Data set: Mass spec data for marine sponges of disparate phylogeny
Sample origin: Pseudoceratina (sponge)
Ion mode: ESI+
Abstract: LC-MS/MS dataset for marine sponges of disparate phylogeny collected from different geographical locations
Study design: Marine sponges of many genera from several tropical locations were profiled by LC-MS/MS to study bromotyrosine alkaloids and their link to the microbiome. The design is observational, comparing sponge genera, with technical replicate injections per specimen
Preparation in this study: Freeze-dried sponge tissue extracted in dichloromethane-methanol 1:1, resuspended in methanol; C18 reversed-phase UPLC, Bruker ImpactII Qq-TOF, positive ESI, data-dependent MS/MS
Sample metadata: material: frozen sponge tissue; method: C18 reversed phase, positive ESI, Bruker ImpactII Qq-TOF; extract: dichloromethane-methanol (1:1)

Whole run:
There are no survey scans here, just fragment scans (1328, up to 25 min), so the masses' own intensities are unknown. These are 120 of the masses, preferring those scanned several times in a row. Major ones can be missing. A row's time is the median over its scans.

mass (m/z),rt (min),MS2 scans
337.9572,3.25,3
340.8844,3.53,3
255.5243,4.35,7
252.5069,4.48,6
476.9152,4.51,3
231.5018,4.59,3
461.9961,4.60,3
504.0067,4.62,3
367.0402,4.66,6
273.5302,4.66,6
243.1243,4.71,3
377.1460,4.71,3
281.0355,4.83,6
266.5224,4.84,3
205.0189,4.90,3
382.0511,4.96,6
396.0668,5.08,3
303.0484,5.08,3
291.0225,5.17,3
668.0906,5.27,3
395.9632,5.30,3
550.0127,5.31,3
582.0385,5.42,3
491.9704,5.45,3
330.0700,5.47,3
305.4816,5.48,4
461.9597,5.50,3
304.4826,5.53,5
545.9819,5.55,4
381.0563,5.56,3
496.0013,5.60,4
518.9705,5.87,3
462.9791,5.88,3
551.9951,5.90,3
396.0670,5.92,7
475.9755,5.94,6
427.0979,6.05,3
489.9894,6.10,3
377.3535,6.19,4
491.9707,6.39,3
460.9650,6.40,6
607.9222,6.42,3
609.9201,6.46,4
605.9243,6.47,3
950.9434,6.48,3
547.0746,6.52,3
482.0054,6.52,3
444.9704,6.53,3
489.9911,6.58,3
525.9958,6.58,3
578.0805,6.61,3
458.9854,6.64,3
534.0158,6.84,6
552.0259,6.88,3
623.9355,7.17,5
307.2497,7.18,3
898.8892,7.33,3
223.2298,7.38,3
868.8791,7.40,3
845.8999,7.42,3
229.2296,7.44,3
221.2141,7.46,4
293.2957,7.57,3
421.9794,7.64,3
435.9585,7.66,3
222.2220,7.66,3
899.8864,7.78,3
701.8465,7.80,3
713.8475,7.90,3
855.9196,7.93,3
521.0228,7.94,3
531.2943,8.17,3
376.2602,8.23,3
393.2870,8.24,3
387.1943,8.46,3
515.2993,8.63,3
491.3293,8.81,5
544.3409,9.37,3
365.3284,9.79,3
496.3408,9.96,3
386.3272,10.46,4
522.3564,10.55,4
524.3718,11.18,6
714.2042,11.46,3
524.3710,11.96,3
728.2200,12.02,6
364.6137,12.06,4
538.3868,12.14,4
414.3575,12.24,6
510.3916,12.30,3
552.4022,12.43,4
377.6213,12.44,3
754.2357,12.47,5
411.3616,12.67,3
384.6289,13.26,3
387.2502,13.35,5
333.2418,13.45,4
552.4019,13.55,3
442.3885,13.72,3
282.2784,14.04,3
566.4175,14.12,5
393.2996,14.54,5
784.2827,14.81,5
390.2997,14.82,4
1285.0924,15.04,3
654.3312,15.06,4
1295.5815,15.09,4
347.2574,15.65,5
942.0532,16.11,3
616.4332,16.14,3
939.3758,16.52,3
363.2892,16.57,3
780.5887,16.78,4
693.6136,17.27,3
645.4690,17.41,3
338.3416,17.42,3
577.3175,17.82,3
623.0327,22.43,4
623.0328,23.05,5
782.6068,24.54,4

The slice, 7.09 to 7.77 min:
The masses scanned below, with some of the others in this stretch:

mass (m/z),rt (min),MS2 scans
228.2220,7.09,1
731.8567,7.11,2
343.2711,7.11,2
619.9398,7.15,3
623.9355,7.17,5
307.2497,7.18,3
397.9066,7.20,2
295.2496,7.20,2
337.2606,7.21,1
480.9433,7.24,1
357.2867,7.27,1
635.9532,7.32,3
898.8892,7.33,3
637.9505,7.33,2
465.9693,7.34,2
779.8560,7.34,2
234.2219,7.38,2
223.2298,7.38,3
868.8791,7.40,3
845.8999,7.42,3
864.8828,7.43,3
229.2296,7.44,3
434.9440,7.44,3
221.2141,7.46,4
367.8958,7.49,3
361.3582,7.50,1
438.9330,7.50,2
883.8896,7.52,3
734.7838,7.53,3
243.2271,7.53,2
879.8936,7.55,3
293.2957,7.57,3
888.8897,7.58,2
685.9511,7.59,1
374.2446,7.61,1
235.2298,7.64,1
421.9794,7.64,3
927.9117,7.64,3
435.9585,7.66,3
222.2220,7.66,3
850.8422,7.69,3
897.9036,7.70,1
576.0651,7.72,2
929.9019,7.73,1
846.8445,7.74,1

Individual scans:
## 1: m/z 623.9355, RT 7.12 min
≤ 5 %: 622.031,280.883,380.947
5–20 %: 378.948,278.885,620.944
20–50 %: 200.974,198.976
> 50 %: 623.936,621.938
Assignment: Likely inorganic or metal-containing ion.

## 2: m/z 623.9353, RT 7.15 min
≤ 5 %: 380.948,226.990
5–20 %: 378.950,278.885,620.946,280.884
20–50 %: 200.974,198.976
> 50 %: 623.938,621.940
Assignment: Likely inorganic or metal-containing ion.

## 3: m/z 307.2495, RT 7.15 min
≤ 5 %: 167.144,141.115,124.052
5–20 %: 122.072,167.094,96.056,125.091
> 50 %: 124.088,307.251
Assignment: Tentative composition C17H31N4O+.
Peak assignments: 96.056: C4H6N3+; 122.072: C6H8N3+; 124.088: C6H10N3+; 167.094: C7H11N4O+; 307.251: precursor

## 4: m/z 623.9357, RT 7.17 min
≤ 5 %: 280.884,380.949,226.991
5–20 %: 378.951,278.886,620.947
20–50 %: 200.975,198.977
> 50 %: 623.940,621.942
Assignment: Likely inorganic or metal-containing ion.

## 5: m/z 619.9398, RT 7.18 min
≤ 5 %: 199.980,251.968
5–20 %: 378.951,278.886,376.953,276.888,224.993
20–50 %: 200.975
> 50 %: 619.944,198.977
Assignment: C21H25Br3N3O4+; most likely C21H24Br3N3O4 as [M+H]+. No structure assigned. Likely class: Phenol ethers.
Peak assignments: 198.977: C8H8BrO+; 200.975: C4H10BrO4+; 224.993: C10H10BrO+; 251.968: C10H7BrNO2+; 619.944: precursor
Ranked candidates for C21H24Br3N3O4 [M+H]+: COc1ccc(CC(=NO)C(=O)NCCc2cc(Br)c(OCCCN)c(Br)c2)cc1Br (0.47); COc1ccc(CC(=NO)C(=O)NCCCOc2c(Br)cc(CCN)cc2Br)cc1Br (0.18); not listed (0.35)

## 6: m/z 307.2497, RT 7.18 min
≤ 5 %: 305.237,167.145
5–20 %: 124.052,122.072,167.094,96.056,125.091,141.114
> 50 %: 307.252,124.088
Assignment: Tentative composition C17H31N4O+.
Peak assignments: 96.056: C4H6N3+; 122.072: C6H8N3+; 124.052: C5H6N3O+; 124.088: C6H10N3+; 141.114: C6H13N4+; 167.094: C7H11N4O+; 307.252: precursor

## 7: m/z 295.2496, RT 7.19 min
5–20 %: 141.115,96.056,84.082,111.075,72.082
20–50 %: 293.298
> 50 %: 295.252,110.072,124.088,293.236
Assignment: C16H31N4O+; most likely C16H30N4O as [M+H]+. No structure assigned. This scan alone may not settle the call.
Peak assignments: 72.082: C4H10N+; 84.082: C5H10N+; 96.056: C4H6N3+; 110.072: C5H8N3+; 124.088: C6H10N3+; 141.115: C6H13N4+; 295.252: precursor

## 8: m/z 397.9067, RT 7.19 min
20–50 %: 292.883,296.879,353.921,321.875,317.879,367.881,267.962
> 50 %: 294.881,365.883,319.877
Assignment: Likely inorganic or metal-containing ion.

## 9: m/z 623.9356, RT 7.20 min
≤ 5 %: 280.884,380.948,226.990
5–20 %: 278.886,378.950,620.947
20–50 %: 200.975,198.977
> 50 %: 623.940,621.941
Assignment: Likely inorganic or metal-containing ion.

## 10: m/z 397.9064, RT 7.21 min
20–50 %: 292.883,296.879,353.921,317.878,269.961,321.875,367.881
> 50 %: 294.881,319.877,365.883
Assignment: Likely inorganic or metal-containing ion.

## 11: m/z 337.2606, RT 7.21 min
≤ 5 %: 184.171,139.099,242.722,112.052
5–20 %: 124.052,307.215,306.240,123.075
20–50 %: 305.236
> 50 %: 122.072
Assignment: Tentative composition C18H33N4O2+.
Peak assignments: 122.072: C6H8N3+; 124.052: C5H6N3O+; 139.099: C6H11N4+; 184.171: C11H22NO+; 305.236: C17H29N4O+ (loss of CH4O); 307.215: C16H27N4O2+ (loss of C2H6)

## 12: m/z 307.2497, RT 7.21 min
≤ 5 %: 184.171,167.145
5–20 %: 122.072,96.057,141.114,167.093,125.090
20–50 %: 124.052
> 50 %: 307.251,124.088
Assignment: Tentative composition C17H31N4O+.
Peak assignments: 96.057: C4H6N3+; 122.072: C6H8N3+; 124.052: C5H6N3O+; 124.088: C6H10N3+; 141.114: C6H13N4+; 167.093: C7H11N4O+; 184.171: C11H22NO+; 307.251: precursor

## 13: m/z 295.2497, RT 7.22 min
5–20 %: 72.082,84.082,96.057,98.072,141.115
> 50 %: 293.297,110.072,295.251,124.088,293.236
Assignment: C16H31N4O+; most likely C16H30N4O as [M+H]+. No structure assigned. This scan alone may not settle the call.
Peak assignments: 72.082: C4H10N+; 84.082: C5H10N+; 98.072: C4H8N3+; 110.072: C5H8N3+; 124.088: C6H10N3+; 295.251: precursor

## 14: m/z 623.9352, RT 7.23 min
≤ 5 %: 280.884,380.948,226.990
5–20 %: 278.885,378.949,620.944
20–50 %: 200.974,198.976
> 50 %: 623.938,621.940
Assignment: Likely inorganic or metal-containing ion.

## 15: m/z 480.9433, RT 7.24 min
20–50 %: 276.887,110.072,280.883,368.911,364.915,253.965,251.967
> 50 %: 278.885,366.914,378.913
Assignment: Likely inorganic or metal-containing ion.

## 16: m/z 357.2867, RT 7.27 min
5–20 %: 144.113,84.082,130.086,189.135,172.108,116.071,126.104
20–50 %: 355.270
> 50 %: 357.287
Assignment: Tentative composition C18H37N4O3+. This scan alone may not settle the call.
Peak assignments: 84.082: C5H10N+; 116.071: C5H10NO2+; 130.086: C6H12NO2+; 144.113: C6H14N3O+; 172.108: C7H14N3O2+; 189.135: C7H17N4O2+; 357.287: precursor

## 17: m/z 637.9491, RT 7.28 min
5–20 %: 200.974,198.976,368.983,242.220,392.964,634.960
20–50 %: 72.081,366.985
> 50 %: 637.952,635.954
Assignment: Likely inorganic or metal-containing ion.

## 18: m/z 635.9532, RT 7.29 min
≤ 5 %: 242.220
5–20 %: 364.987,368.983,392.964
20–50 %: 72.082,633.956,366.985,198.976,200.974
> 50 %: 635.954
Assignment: Likely inorganic or metal-containing ion.

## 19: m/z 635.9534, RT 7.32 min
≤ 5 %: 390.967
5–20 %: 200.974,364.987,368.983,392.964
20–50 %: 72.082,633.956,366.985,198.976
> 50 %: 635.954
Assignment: Likely inorganic or metal-containing ion.

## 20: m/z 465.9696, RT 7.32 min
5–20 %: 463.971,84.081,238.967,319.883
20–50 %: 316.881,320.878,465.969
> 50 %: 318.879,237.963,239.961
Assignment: Likely inorganic or metal-containing ion.

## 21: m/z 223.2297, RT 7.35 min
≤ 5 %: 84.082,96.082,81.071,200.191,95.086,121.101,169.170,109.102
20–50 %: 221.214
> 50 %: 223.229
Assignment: Formula: undetermined. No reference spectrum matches.

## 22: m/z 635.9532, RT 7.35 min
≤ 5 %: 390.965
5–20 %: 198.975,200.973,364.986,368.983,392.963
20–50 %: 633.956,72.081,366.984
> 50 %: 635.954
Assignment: Likely inorganic or metal-containing ion.

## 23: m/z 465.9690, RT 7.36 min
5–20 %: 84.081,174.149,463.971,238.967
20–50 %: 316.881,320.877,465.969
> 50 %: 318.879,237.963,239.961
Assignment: Likely inorganic or metal-containing ion.

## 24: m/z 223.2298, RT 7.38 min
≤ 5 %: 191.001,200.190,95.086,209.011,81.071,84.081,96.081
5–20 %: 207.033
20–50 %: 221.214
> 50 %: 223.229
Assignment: Formula: undetermined. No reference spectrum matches.

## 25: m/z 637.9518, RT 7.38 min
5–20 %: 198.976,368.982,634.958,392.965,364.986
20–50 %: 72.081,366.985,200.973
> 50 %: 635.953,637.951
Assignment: Likely inorganic or metal-containing ion.

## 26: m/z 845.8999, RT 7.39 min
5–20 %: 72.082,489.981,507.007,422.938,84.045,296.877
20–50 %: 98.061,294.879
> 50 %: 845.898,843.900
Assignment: By mass alone: 84.045 C4H6NO+, 72.082 C4H10N+. Commonly read as 84.045 (glutamate or glutamine fragment), though other structures fit. Formula: undetermined. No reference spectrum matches.

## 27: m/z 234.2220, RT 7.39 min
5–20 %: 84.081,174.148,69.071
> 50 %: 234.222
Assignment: C16H28N+; most likely C16H27N as [M+H]+. No structure assigned.
Peak assignments: 69.071: C5H9+; 84.081: C5H10N+; 234.222: precursor
Ranked candidates for C16H27N [M+H]+: CC=CC=CC(C)=C(CC)N=C(C)C(C)(C)C (0.05); 2-(6-tert-butyl-1-methylcyclohexa-2,4-dien-1-yl)piperidine, CC(C)(C)C1C=CC=CC1(C)C1CCCCN1 (0.04); 1-(4-tert-butyl-5-methylcyclohexa-1,3-dien-1-yl)piperidine, CC1CC(N2CCCCC2)=CC=C1C(C)(C)C (0.04); not listed (0.87)

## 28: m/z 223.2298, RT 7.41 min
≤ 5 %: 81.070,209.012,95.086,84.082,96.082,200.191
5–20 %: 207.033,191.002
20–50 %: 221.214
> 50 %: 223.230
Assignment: Formula: undetermined. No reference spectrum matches.

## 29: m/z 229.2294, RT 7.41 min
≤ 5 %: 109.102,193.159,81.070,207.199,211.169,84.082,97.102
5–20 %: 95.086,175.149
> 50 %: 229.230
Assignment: By mass alone: 97.102 C7H13+, 84.082 C5H10N+. Commonly read as 84.082 (lysine or pipecolate immonium), though other structures fit. Formula: undetermined. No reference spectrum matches.

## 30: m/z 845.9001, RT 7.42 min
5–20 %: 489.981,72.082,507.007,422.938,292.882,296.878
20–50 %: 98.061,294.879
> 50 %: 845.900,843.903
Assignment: By mass alone: 72.082 C4H10N+. Formula: undetermined. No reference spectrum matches.

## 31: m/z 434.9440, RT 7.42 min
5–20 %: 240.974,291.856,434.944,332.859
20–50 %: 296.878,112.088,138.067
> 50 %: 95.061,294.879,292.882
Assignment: Likely inorganic or metal-containing ion.

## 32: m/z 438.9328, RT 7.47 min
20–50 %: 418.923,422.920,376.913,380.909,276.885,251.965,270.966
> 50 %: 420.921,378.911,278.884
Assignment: Likely inorganic or metal-containing ion.

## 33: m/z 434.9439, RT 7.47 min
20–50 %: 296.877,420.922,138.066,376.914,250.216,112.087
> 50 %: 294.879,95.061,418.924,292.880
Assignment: Likely inorganic or metal-containing ion.

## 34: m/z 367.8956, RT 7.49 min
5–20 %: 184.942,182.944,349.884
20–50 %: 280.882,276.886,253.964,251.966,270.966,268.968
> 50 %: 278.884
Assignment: Likely inorganic or metal-containing ion.

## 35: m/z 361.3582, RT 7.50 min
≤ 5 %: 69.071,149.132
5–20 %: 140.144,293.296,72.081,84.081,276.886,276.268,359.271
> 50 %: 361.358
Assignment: C24H45N2+; most likely C24H44N2 as [M+H]+. No structure assigned.
Peak assignments: 69.071: C5H9+; 72.081: C4H10N+; 84.081: C5H10N+; 140.144: C9H18N+; 149.132: C11H17+; 276.268: C19H34N+ (loss of C5H11N); 293.296: C19H37N2+ (loss of C5H8); 361.358: precursor

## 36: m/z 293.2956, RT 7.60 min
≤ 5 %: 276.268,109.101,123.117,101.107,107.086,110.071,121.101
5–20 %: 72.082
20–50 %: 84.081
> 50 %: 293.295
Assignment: Tentatively CC(C)=CCCC(C)=CCCC(C)=CCNCCCCN (C19H36N2, [M+H]+).
Peak assignments: 72.082: C4H10N+; 84.081: C5H10N+; 101.107: C5H13N2+; 107.086: C8H11+; 109.101: C8H13+; 121.101: C9H13+; 123.117: C9H15+; 276.268: C19H34N+ (loss of NH3); 293.295: precursor
Ranked candidates for C19H36N2 [M+H]+: CC(C)=CCCC(C)=CCCC(C)=CCNCCCCN (0.63); not listed (0.37)

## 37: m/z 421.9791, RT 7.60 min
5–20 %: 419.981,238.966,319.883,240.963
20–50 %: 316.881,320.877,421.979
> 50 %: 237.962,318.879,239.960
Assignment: Likely inorganic or metal-containing ion.

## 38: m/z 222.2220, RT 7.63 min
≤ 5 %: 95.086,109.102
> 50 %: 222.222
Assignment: Composition C15H28N+; not identified further. This scan alone may not settle the call.
Peak assignments: 95.086: C7H11+; 109.102: C8H13+; 222.222: precursor

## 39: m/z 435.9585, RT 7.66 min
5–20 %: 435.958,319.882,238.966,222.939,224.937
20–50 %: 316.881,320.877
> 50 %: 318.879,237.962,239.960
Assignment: Likely inorganic or metal-containing ion.

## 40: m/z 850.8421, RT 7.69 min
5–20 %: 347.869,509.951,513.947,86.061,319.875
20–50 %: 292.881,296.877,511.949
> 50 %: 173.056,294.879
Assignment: By mass alone: 86.061 C4H8NO+. Formula: undetermined. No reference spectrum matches.

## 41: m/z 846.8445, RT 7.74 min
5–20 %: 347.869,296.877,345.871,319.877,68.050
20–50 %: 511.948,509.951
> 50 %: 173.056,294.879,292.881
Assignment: By mass alone: 68.050 C4H6N+. Formula: undetermined. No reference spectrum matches.

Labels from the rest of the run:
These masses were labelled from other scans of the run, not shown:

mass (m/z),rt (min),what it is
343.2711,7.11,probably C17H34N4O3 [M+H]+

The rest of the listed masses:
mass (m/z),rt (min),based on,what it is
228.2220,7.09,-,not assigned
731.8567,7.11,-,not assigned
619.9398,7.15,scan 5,probably C21H24Br3N3O4 [M+H]+
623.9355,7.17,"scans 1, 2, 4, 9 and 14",probably an inorganic or metal-containing ion
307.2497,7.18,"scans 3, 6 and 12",tentatively C17H31N4O+
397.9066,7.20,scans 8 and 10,probably an inorganic or metal-containing ion
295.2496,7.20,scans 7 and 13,probably C16H30N4O [M+H]+
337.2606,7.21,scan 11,tentatively C18H33N4O2+
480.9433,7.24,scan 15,probably an inorganic or metal-containing ion
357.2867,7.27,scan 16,tentatively C18H37N4O3+
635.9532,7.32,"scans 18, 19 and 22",probably an inorganic or metal-containing ion
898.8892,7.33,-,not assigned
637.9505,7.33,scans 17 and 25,probably an inorganic or metal-containing ion
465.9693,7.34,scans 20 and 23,probably an inorganic or metal-containing ion
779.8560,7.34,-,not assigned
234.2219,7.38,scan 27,probably C16H27N [M+H]+
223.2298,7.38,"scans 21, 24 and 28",not assigned
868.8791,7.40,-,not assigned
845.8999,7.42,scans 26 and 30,not assigned
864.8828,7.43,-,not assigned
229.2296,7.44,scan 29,not assigned
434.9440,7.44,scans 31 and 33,probably an inorganic or metal-containing ion
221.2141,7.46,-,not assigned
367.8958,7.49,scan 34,probably an inorganic or metal-containing ion
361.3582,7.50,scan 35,probably C24H44N2 [M+H]+
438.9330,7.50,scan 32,probably an inorganic or metal-containing ion
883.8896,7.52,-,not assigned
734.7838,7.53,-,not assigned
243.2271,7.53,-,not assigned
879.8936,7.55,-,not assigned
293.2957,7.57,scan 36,"tentatively CC(C)=CCCC(C)=CCCC(C)=CCNCCCCN, C19H36N2 [M+H]+"
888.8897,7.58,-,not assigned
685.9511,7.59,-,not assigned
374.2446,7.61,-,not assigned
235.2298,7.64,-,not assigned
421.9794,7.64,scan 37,probably an inorganic or metal-containing ion
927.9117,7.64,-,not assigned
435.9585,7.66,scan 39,probably an inorganic or metal-containing ion
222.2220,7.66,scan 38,probably C15H28N+
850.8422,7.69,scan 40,not assigned
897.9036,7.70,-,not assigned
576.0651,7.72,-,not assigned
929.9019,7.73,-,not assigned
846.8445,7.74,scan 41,not assigned